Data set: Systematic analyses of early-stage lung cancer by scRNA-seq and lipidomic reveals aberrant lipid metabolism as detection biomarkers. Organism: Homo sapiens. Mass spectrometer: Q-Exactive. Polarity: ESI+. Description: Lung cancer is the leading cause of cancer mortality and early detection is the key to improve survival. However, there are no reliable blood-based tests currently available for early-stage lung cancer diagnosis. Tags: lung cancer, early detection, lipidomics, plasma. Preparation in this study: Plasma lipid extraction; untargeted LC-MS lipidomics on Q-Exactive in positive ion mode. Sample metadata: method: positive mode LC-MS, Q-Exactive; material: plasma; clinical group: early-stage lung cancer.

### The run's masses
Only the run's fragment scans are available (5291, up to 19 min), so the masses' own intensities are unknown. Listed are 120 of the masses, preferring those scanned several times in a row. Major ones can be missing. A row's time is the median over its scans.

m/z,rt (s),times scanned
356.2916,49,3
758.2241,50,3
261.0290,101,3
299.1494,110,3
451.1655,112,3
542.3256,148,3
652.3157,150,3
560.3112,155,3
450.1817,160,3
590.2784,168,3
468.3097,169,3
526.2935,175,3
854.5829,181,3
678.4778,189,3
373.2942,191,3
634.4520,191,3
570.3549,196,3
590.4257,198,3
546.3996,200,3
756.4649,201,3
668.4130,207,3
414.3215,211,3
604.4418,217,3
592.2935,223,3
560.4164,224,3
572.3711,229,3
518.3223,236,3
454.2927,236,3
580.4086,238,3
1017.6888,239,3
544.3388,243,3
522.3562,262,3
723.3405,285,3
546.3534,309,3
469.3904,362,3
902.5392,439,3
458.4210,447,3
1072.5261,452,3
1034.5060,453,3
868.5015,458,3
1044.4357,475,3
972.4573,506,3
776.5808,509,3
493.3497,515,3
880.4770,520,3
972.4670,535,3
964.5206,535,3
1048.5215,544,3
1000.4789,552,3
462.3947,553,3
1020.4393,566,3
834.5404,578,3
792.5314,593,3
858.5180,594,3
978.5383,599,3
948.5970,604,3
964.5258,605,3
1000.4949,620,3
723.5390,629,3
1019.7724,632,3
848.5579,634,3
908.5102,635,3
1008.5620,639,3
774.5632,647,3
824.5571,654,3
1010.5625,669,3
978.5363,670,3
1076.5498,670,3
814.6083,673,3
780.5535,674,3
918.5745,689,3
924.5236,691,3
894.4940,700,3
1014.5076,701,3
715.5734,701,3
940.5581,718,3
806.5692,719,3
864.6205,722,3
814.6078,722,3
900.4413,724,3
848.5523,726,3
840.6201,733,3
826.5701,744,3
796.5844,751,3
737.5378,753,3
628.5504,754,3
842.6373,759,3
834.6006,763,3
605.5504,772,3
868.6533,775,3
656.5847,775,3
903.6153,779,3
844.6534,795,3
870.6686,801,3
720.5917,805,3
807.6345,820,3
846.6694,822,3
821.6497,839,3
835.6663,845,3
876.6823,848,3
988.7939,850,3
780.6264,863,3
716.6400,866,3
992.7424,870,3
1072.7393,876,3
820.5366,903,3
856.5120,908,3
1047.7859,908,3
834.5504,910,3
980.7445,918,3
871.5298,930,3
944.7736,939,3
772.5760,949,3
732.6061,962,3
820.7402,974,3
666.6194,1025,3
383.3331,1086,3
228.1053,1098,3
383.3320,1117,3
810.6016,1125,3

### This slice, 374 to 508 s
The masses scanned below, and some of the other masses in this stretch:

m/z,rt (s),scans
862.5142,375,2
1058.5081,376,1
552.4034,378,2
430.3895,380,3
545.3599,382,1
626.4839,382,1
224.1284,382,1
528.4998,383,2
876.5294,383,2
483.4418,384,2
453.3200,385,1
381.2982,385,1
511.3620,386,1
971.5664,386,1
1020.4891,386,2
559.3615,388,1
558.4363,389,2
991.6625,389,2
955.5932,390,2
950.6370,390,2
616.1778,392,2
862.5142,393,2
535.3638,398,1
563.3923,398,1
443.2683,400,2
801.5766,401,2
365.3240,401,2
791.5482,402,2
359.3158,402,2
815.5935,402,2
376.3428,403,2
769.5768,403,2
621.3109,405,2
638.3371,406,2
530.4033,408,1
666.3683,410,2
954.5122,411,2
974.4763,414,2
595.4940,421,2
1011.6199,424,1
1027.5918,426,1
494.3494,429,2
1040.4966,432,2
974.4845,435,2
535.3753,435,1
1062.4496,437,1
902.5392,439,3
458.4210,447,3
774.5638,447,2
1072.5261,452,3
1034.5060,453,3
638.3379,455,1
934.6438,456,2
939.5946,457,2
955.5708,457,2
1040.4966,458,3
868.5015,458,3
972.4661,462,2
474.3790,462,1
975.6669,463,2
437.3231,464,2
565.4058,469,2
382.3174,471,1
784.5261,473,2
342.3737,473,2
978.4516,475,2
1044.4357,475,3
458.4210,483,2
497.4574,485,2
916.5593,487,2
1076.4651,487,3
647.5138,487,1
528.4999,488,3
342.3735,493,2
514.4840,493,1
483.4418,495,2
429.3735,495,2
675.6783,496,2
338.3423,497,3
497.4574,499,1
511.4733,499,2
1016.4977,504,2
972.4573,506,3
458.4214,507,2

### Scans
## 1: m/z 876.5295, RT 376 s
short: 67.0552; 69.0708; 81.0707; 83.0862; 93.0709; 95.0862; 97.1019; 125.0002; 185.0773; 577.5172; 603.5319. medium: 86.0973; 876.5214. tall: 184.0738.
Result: Small ions: 95.0862 C7H11+, 86.0973 C5H12N+, 81.0707 C6H9+, 69.0708 C5H9+, 67.0552 C5H7+.

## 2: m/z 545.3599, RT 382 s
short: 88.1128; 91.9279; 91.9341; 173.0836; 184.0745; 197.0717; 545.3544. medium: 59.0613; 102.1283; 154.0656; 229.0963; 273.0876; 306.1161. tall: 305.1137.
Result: Small ions: 102.1283 C6H16N+, 88.1128 C5H14N+, 59.0613 C2H7N2+.

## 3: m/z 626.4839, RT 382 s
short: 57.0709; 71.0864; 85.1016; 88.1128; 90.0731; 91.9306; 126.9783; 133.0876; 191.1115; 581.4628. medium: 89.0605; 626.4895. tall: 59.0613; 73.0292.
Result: Tentative composition C32H68NO10+. The call may need more than this one scan. Some main peaks are unassigned, so the spectrum may be mixed.

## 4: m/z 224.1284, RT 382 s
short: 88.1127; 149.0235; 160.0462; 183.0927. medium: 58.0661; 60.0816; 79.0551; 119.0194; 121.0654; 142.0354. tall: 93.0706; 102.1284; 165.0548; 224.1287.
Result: Ion formula C12H18NO3+; adduct and structure open. (p = 1.00).
Assigned peaks: 58.0661 C3H8N+ | 60.0816 C3H10N+ | 79.0551 C6H7+ | 88.1127 C5H14N+ | 93.0706 C7H9+ | 121.0654 C8H9O+ | 165.0548 C9H9O3+ (loss of C3H9N) | 224.1287 precursor

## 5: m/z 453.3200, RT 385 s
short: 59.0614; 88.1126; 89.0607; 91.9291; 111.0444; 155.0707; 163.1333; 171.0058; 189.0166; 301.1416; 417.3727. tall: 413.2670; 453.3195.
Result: Tentative composition C24H46NaO6+. A better scan would help confirm this. Some main peaks are unassigned, so the spectrum may be mixed.

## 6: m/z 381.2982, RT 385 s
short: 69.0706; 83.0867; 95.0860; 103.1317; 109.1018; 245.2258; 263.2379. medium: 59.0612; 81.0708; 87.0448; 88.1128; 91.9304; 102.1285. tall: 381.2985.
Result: Tentative composition C21H42NaO4+. A better scan would help confirm this.

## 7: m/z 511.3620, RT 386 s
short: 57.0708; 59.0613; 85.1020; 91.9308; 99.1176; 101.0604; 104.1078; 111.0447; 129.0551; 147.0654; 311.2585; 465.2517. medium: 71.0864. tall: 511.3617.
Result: Small ions: 104.1078 C5H14NO+, 99.1176 C7H15+, 85.1020 C6H13+, 71.0864 C5H11+, 59.0613 C2H7N2+, 57.0708 C4H9+.

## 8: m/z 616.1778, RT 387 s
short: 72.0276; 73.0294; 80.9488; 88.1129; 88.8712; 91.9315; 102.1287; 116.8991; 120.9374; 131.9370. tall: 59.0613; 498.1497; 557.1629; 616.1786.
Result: Small ions: 102.1287 C6H16N+, 88.1129 C5H14N+, 73.0294 C3H5O2+, 59.0613 C2H7N2+.

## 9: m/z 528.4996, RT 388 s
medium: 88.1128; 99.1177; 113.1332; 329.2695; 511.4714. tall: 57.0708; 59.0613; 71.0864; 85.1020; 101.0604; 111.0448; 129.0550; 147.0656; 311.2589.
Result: Likely formula C32H62O4 ([M+NH4]+, ion C32H66NO4+). (p = 0.89).
Chance of each structure for C32H62O4 [M+NH4]+: 0.16 bis(11-methyldodecyl) hexanedioate, CC(C)CCCCCCCCCCOC(=O)CCCCC(=O)OCCCCCCCCCCC(C)C | 0.12 ditridecyl hexanedioate, CCCCCCCCCCCCCOC(=O)CCCCC(=O)OCCCCCCCCCCCCC | 0.72 none of these
Assigned peaks: 57.0708 C4H9+ | 71.0864 C5H11+ | 85.1020 C6H13+ | 99.1177 C7H15+ | 101.0604 C5H9O2+ | 111.0448 C6H7O2+ | 113.1332 C8H17+ | 129.0550 C6H9O3+ | 147.0656 C6H11O4+ | 329.2695 C19H37O4+

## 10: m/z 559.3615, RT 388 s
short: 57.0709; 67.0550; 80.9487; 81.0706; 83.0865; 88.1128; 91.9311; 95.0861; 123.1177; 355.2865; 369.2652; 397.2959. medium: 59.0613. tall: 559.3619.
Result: Small ions: 123.1177 C9H15+, 95.0861 C7H11+, 88.1128 C5H14N+, 83.0865 C6H11+, 81.0706 C6H9+, 67.0550 C5H7+, 59.0613 C2H7N2+, 57.0709 C4H9+.

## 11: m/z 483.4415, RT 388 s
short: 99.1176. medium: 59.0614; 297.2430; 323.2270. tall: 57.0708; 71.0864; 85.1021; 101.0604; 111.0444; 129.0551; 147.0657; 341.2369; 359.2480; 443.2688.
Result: Likely formula C30H58O4 ([M+H]+, ion C30H59O4+). (p = 0.98).
Chance of each structure for C30H58O4 [M+H]+: 0.17 bis(10-methylundecyl) hexanedioate, CC(C)CCCCCCCCCOC(=O)CCCCC(=O)OCCCCCCCCCC(C)C | 0.15 didodecyl hexanedioate, CCCCCCCCCCCCOC(=O)CCCCC(=O)OCCCCCCCCCCCC | 0.05 bis(2-ethyldecyl) hexanedioate, CCCCCCCCC(CC)COC(=O)CCCCC(=O)OCC(CC)CCCCCCCC | 0.04 bis(2-butyloctyl) hexanedioate, CCCCCCC(CCCC)COC(=O)CCCCC(=O)OCC(CCCC)CCCCCC | 0.59 none of these
Assigned peaks: 57.0708 C4H9+ | 71.0864 C5H11+ | 85.1021 C6H13+ | 99.1176 C7H15+ | 101.0604 C5H9O2+ | 111.0444 C6H7O2+ | 129.0551 C6H9O3+ | 147.0657 C6H11O4+ | 297.2430 C18H33O3+

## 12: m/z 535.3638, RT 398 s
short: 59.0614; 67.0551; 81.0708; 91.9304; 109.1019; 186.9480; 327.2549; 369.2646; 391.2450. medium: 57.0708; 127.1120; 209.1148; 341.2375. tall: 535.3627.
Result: Small ions: 109.1019 C8H13+, 81.0708 C6H9+, 67.0551 C5H7+, 59.0614 C2H7N2+, 57.0708 C4H9+.

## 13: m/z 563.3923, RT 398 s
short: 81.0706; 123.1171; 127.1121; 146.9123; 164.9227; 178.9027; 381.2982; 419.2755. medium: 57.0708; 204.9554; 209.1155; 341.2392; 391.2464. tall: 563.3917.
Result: Tentative composition C31H56NaO7+.
Assigned peaks: 57.0708 C4H9+ | 81.0706 C6H9+ | 123.1171 C9H15+ | 127.1121 C8H15O+ | 209.1155 C10H18NaO3+ | 381.2982 C21H42NaO4+ | 391.2464 C21H36NaO5+ | 563.3917 precursor

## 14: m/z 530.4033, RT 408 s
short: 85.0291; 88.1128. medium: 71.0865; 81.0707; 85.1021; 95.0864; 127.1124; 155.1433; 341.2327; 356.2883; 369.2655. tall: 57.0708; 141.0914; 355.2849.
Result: Tentative composition C29H56NO7+.
Assigned peaks: 57.0708 C4H9+ | 71.0865 C5H11+ | 81.0707 C6H9+ | 85.0291 C4H5O2+ | 85.1021 C6H13+ | 95.0864 C7H11+ | 127.1124 C8H15O+ | 141.0914 C8H13O2+ | 155.1433 C10H19O+ | 341.2327 C19H33O5+ | 355.2849 C21H39O4+ | 369.2655 C21H37O5+

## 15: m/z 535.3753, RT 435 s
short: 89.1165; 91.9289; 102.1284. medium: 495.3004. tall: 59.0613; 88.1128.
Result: Ion formula C30H51N2O6+; adduct and structure open. This ion alone may not settle the call. (p = 0.91).
Assigned peaks: 59.0613 C2H7N2+ | 88.1128 C5H14N+

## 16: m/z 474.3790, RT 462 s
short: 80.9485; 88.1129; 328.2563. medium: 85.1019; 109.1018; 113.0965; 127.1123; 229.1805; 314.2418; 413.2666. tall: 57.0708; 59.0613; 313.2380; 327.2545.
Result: Likely formula C26H48O6 ([M+NH4]+, ion C26H52NO6+). (p = 0.98).
Assigned peaks: 57.0708 C4H9+ | 85.1019 C6H13+ | 109.1018 C8H13+ | 113.0965 C7H13O+ | 127.1123 C8H15O+ | 229.1805 C13H25O3+ | 313.2380 C18H33O4+ | 327.2545 C19H35O4+

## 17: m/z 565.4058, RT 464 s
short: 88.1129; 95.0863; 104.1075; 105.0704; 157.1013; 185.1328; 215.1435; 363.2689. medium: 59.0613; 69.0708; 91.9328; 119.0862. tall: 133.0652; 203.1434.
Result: Level 3: C40H52O2 | [M+H]+ | Canthaxanthin (Euglenanone) or isomer | CC(C=CC=C(C)C=CC1=C(C)C(=O)CCC1(C)C)=CC=CC=C(C)C=CC=C(C)C=CC1=C(C)C(=O)CCC1(C)C.
Assigned peaks: 69.0708 C5H9+ | 95.0863 C7H11+ | 105.0704 C8H9+ | 119.0862 C9H11+ | 133.0652 C9H9O+ | 157.1013 C12H13+ | 185.1328 C14H17+ | 203.1434 C14H19O+ | 215.1435 C15H19O+

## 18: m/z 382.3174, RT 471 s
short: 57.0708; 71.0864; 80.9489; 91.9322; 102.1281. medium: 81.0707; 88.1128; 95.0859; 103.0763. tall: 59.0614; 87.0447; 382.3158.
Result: Small ions: 102.1281 C6H16N+, 95.0859 C7H11+, 88.1128 C5H14N+, 87.0447 C4H7O2+, 81.0707 C6H9+, 71.0864 C5H11+, 59.0614 C2H7N2+, 57.0708 C4H9+. Tentative formulas, best first: C20H40N5O2+, score 0.42.

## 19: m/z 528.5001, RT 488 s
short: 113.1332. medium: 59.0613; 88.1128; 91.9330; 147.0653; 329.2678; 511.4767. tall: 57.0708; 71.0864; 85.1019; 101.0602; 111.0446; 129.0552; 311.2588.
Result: Ion formula C32H66NO4+; adduct and structure open. (p = 0.95).
Assigned peaks: 57.0708 C4H9+ | 71.0864 C5H11+ | 85.1019 C6H13+ | 101.0602 C5H9O2+ | 111.0446 C6H7O2+ | 113.1332 C8H17+ | 129.0552 C6H9O3+ | 147.0653 C6H11O4+ | 511.4767 C32H63O4+ (loss of NH3)

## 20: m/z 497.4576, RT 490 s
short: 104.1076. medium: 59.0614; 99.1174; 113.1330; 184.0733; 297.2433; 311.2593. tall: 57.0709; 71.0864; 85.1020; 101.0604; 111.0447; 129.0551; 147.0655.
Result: Ion formula C31H61O4+; adduct and structure open. (p = 0.99).
Assigned peaks: 57.0709 C4H9+ | 71.0864 C5H11+ | 85.1020 C6H13+ | 99.1174 C7H15+ | 101.0604 C5H9O2+ | 111.0447 C6H7O2+ | 113.1330 C8H17+ | 129.0551 C6H9O3+ | 147.0655 C6H11O4+ | 297.2433 C18H33O3+ | 311.2593 C19H35O3+

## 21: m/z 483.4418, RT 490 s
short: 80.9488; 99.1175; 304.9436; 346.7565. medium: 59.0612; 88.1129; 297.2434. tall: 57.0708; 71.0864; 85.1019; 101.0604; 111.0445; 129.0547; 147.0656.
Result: Likely formula C30H58O4 ([M+H]+, ion C30H59O4+). (p = 0.98).
Chance of each structure for C30H58O4 [M+H]+: 0.24 bis(10-methylundecyl) hexanedioate, CC(C)CCCCCCCCCOC(=O)CCCCC(=O)OCCCCCCCCCC(C)C | 0.09 didodecyl hexanedioate, CCCCCCCCCCCCOC(=O)CCCCC(=O)OCCCCCCCCCCCC | 0.05 bis(2-ethyldecyl) hexanedioate, CCCCCCCCC(CC)COC(=O)CCCCC(=O)OCC(CC)CCCCCCCC | 0.04 bis(2-butyloctyl) hexanedioate, CCCCCCC(CCCC)COC(=O)CCCCC(=O)OCC(CCCC)CCCCCC | 0.58 none of these
Assigned peaks: 57.0708 C4H9+ | 71.0864 C5H11+ | 85.1019 C6H13+ | 99.1175 C7H15+ | 101.0604 C5H9O2+ | 111.0445 C6H7O2+ | 129.0547 C6H9O3+ | 147.0656 C6H11O4+ | 297.2434 C18H33O3+

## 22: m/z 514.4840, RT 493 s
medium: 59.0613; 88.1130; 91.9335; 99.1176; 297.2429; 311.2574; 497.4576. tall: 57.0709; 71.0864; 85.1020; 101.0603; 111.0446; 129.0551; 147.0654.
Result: Ion formula C31H64NO4+; adduct and structure open. (p = 1.00).
Assigned peaks: 57.0709 C4H9+ | 71.0864 C5H11+ | 85.1020 C6H13+ | 99.1176 C7H15+ | 101.0603 C5H9O2+ | 111.0446 C6H7O2+ | 129.0551 C6H9O3+ | 147.0654 C6H11O4+ | 497.4576 C31H61O4+ (loss of NH3)

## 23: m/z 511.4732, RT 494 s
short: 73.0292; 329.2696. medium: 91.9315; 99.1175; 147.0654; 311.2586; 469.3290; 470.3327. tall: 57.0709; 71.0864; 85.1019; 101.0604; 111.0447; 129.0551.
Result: Ion formula C32H63O4+; adduct and structure open. (p = 0.99).
Assigned peaks: 57.0709 C4H9+ | 71.0864 C5H11+ | 73.0292 C3H5O2+ | 85.1019 C6H13+ | 99.1175 C7H15+ | 101.0604 C5H9O2+ | 111.0447 C6H7O2+ | 129.0551 C6H9O3+ | 147.0654 C6H11O4+ | 311.2586 C19H35O3+ | 329.2696 C19H37O4+

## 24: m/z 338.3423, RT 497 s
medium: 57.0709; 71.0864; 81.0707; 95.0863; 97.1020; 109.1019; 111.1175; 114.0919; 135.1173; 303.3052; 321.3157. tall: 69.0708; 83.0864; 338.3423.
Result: Ion formula C22H44NO+; adduct and structure open. (p = 1.00).
Assigned peaks: 57.0709 C4H9+ | 69.0708 C5H9+ | 71.0864 C5H11+ | 81.0707 C6H9+ | 83.0864 C6H11+ | 95.0863 C7H11+ | 97.1020 C7H13+ | 109.1019 C8H13+ | 111.1175 C8H15+ | 114.0919 C6H12NO+ | 135.1173 C10H15+ | 303.3052 C22H39+ (loss of H2O + NH3) | 321.3157 C22H41O+ (loss of NH3) | 338.3423 precursor

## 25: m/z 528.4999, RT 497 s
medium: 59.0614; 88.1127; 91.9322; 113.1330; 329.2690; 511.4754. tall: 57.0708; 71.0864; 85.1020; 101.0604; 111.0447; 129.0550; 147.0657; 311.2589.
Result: Ion formula C32H66NO4+; adduct and structure open. (p = 1.00).
Assigned peaks: 57.0708 C4H9+ | 71.0864 C5H11+ | 85.1020 C6H13+ | 101.0604 C5H9O2+ | 111.0447 C6H7O2+ | 113.1330 C8H17+ | 129.0550 C6H9O3+ | 147.0657 C6H11O4+ | 329.2690 C19H37O4+ | 511.4754 C32H63O4+ (loss of NH3)

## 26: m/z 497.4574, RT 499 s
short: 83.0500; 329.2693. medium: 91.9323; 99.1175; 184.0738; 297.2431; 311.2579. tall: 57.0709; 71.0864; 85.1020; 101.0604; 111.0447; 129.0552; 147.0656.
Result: Ion formula C31H61O4+; adduct and structure open. (p = 0.99).
Assigned peaks: 57.0709 C4H9+ | 71.0864 C5H11+ | 83.0500 C5H7O+ | 85.1020 C6H13+ | 99.1175 C7H15+ | 101.0604 C5H9O2+ | 111.0447 C6H7O2+ | 129.0552 C6H9O3+ | 147.0656 C6H11O4+ | 297.2431 C18H33O3+ | 311.2579 C19H35O3+ | 329.2693 C19H37O4+

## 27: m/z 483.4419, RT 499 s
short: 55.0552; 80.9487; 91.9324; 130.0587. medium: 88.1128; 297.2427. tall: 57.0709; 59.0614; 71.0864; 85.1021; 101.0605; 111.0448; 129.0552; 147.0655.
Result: Likely formula C30H58O4 ([M+H]+, ion C30H59O4+). (p = 0.98).
Chance of each structure for C30H58O4 [M+H]+: 0.24 bis(10-methylundecyl) hexanedioate, CC(C)CCCCCCCCCOC(=O)CCCCC(=O)OCCCCCCCCCC(C)C | 0.09 didodecyl hexanedioate, CCCCCCCCCCCCOC(=O)CCCCC(=O)OCCCCCCCCCCCC | 0.05 bis(2-ethyldecyl) hexanedioate, CCCCCCCCC(CC)COC(=O)CCCCC(=O)OCC(CC)CCCCCCCC | 0.04 bis(2-butyloctyl) hexanedioate, CCCCCCC(CCCC)COC(=O)CCCCC(=O)OCC(CCCC)CCCCCC | 0.58 none of these
Assigned peaks: 55.0552 C4H7+ | 57.0709 C4H9+ | 71.0864 C5H11+ | 85.1021 C6H13+ | 101.0605 C5H9O2+ | 111.0448 C6H7O2+ | 129.0552 C6H9O3+ | 147.0655 C6H11O4+ | 297.2427 C18H33O3+

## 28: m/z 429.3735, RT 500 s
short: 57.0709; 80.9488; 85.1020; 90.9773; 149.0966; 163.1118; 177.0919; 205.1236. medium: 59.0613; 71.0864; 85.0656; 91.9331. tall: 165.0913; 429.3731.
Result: Ion formula C29H49O2+; adduct and structure open. (p = 0.90).
Assigned peaks: 57.0709 C4H9+ | 71.0864 C5H11+ | 85.0656 C5H9O+ | 85.1020 C6H13+ | 149.0966 C10H13O+ | 163.1118 C11H15O+ | 165.0913 C10H13O2+ | 177.0919 C11H13O2+ | 205.1236 C13H17O2+ | 429.3731 precursor

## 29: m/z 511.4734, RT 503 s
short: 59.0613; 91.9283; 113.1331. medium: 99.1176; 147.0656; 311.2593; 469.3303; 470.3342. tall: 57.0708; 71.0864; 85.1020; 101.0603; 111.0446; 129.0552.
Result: Ion formula C32H63O4+; adduct and structure open. (p = 0.99). Class: Fatty Acyls.
Assigned peaks: 57.0708 C4H9+ | 71.0864 C5H11+ | 85.1020 C6H13+ | 99.1176 C7H15+ | 101.0603 C5H9O2+ | 111.0446 C6H7O2+ | 113.1331 C8H17+ | 129.0552 C6H9O3+ | 147.0656 C6H11O4+ | 311.2593 C19H35O3+

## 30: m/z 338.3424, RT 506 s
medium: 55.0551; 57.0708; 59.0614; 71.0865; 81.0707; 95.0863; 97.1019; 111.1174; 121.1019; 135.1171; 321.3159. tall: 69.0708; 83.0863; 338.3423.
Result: FA 22:1 amide, C22H43NO, [M+H]+ (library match).
Assigned peaks: 55.0551 C4H7+ | 57.0708 C4H9+ | 69.0708 C5H9+ | 71.0865 C5H11+ | 81.0707 C6H9+ | 83.0863 C6H11+ | 95.0863 C7H11+ | 97.1019 C7H13+ | 111.1174 C8H15+ | 121.1019 C9H13+ | 135.1171 C10H15+ | 321.3159 C22H41O+ (loss of NH3) | 338.3423 precursor

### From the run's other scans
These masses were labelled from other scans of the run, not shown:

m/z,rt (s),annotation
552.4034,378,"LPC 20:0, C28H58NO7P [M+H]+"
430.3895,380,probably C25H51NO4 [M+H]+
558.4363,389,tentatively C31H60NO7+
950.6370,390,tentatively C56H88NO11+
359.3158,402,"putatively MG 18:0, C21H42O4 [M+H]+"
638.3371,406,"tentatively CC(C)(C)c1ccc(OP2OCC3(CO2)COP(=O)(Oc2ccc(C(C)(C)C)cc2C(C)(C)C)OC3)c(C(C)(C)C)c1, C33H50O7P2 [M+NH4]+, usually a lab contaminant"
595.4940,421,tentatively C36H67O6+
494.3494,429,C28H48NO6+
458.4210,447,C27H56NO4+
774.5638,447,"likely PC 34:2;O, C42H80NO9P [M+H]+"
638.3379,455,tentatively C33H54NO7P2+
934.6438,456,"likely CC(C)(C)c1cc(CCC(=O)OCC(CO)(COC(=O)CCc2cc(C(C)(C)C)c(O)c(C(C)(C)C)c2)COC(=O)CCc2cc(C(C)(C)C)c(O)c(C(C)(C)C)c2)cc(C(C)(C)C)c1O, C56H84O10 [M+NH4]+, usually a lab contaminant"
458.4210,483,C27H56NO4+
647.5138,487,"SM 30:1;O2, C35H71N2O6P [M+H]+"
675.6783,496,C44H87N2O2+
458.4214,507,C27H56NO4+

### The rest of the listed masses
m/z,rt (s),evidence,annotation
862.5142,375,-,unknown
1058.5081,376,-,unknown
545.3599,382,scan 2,unknown
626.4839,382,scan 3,tentatively C32H68NO10+ (the spectrum may be mixed)
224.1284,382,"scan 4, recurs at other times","C12H18NO3+ (perhaps background, or a peak's tail)"
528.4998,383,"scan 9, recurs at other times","probably C32H62O4 [M+NH4]+ (perhaps background, or a peak's tail)"
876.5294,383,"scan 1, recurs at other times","unknown (perhaps background, or a peak's tail)"
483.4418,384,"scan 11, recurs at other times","probably C30H58O4 [M+H]+ (perhaps background, or a peak's tail)"
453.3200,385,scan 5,tentatively C24H46NaO6+ (the spectrum may be mixed)
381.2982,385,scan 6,tentatively C21H42NaO4+
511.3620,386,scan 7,unknown
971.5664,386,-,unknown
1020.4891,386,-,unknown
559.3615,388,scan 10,unknown
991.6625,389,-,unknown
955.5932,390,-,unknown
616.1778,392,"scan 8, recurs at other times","unknown (perhaps background, or a peak's tail)"
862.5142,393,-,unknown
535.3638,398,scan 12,unknown
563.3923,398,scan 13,tentatively C31H56NaO7+
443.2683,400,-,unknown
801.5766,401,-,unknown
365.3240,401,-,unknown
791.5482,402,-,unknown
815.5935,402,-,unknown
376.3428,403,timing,probably [M+NH4]+ of the molecule that gives 359.3158 (putatively MG 18:0)
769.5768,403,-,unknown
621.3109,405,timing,"probably [M+H]+ of the molecule that gives 638.3371 (C33H50O7P2), usually a lab contaminant"
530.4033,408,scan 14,tentatively C29H56NO7+
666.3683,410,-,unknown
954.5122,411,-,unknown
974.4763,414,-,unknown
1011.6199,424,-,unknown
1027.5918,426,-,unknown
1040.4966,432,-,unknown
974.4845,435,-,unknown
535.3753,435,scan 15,probably C30H51N2O6+
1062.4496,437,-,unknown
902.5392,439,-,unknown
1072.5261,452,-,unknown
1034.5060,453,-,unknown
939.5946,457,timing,"probably [M+Na]+ of the molecule that gives 934.6438 (C56H84O10), usually a lab contaminant"
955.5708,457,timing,"probably [M+K]+ of the molecule that gives 934.6438 (C56H84O10), usually a lab contaminant"
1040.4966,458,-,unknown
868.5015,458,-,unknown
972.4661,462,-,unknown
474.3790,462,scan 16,probably C26H48O6 [M+NH4]+
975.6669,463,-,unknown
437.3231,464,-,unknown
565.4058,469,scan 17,"tentatively Canthaxanthin (Euglenanone) or an isomer, C40H52O2 [M+H]+"
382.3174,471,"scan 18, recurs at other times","unknown (perhaps background, or a peak's tail)"
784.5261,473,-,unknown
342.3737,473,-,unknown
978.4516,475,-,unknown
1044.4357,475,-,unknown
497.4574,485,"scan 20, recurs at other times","C31H61O4+ (perhaps background, or a peak's tail)"
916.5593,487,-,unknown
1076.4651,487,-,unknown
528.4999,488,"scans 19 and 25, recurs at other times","C32H66NO4+ (perhaps background, or a peak's tail)"
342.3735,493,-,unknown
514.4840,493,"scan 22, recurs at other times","C31H64NO4+ (perhaps background, or a peak's tail)"
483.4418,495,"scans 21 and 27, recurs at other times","probably C30H58O4 [M+H]+ (perhaps background, or a peak's tail)"
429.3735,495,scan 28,C29H49O2+
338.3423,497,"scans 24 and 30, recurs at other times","putatively FA 22:1 amide, C22H43NO [M+H]+, usually a lab contaminant (perhaps background, or a peak's tail)"
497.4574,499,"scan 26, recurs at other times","C31H61O4+ (perhaps background, or a peak's tail)"
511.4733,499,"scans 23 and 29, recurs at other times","C32H63O4+ (perhaps background, or a peak's tail)"
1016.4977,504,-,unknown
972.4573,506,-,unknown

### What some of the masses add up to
- At 402 s, 2 masses probably come from one molecule, putatively MG 18:0 (C21H42O4): 359.3158 [M+H]+ and 376.3428 [M+NH4]+.
- At 406 s, 2 masses probably come from one molecule, tentatively CC(C)(C)c1ccc(OP2OCC3(CO2)COP(=O)(Oc2ccc(C(C)(C)C)cc2C(C)(C)C)OC3)c(C(C)(C)C)c1 (C33H50O7P2), usually a lab contaminant: 638.3371 [M+NH4]+ and 621.3109 [M+H]+.
- At 456 s, 3 masses probably come from one molecule, likely CC(C)(C)c1cc(CCC(=O)OCC(CO)(COC(=O)CCc2cc(C(C)(C)C)c(O)c(C(C)(C)C)c2)COC(=O)CCc2cc(C(C)(C)C)c(O)c(C(C)(C)C)c2)cc(C(C)(C)C)c1O (C56H84O10), usually a lab contaminant: 934.6438 [M+NH4]+, 939.5946 [M+Na]+ and 955.5708 [M+K]+.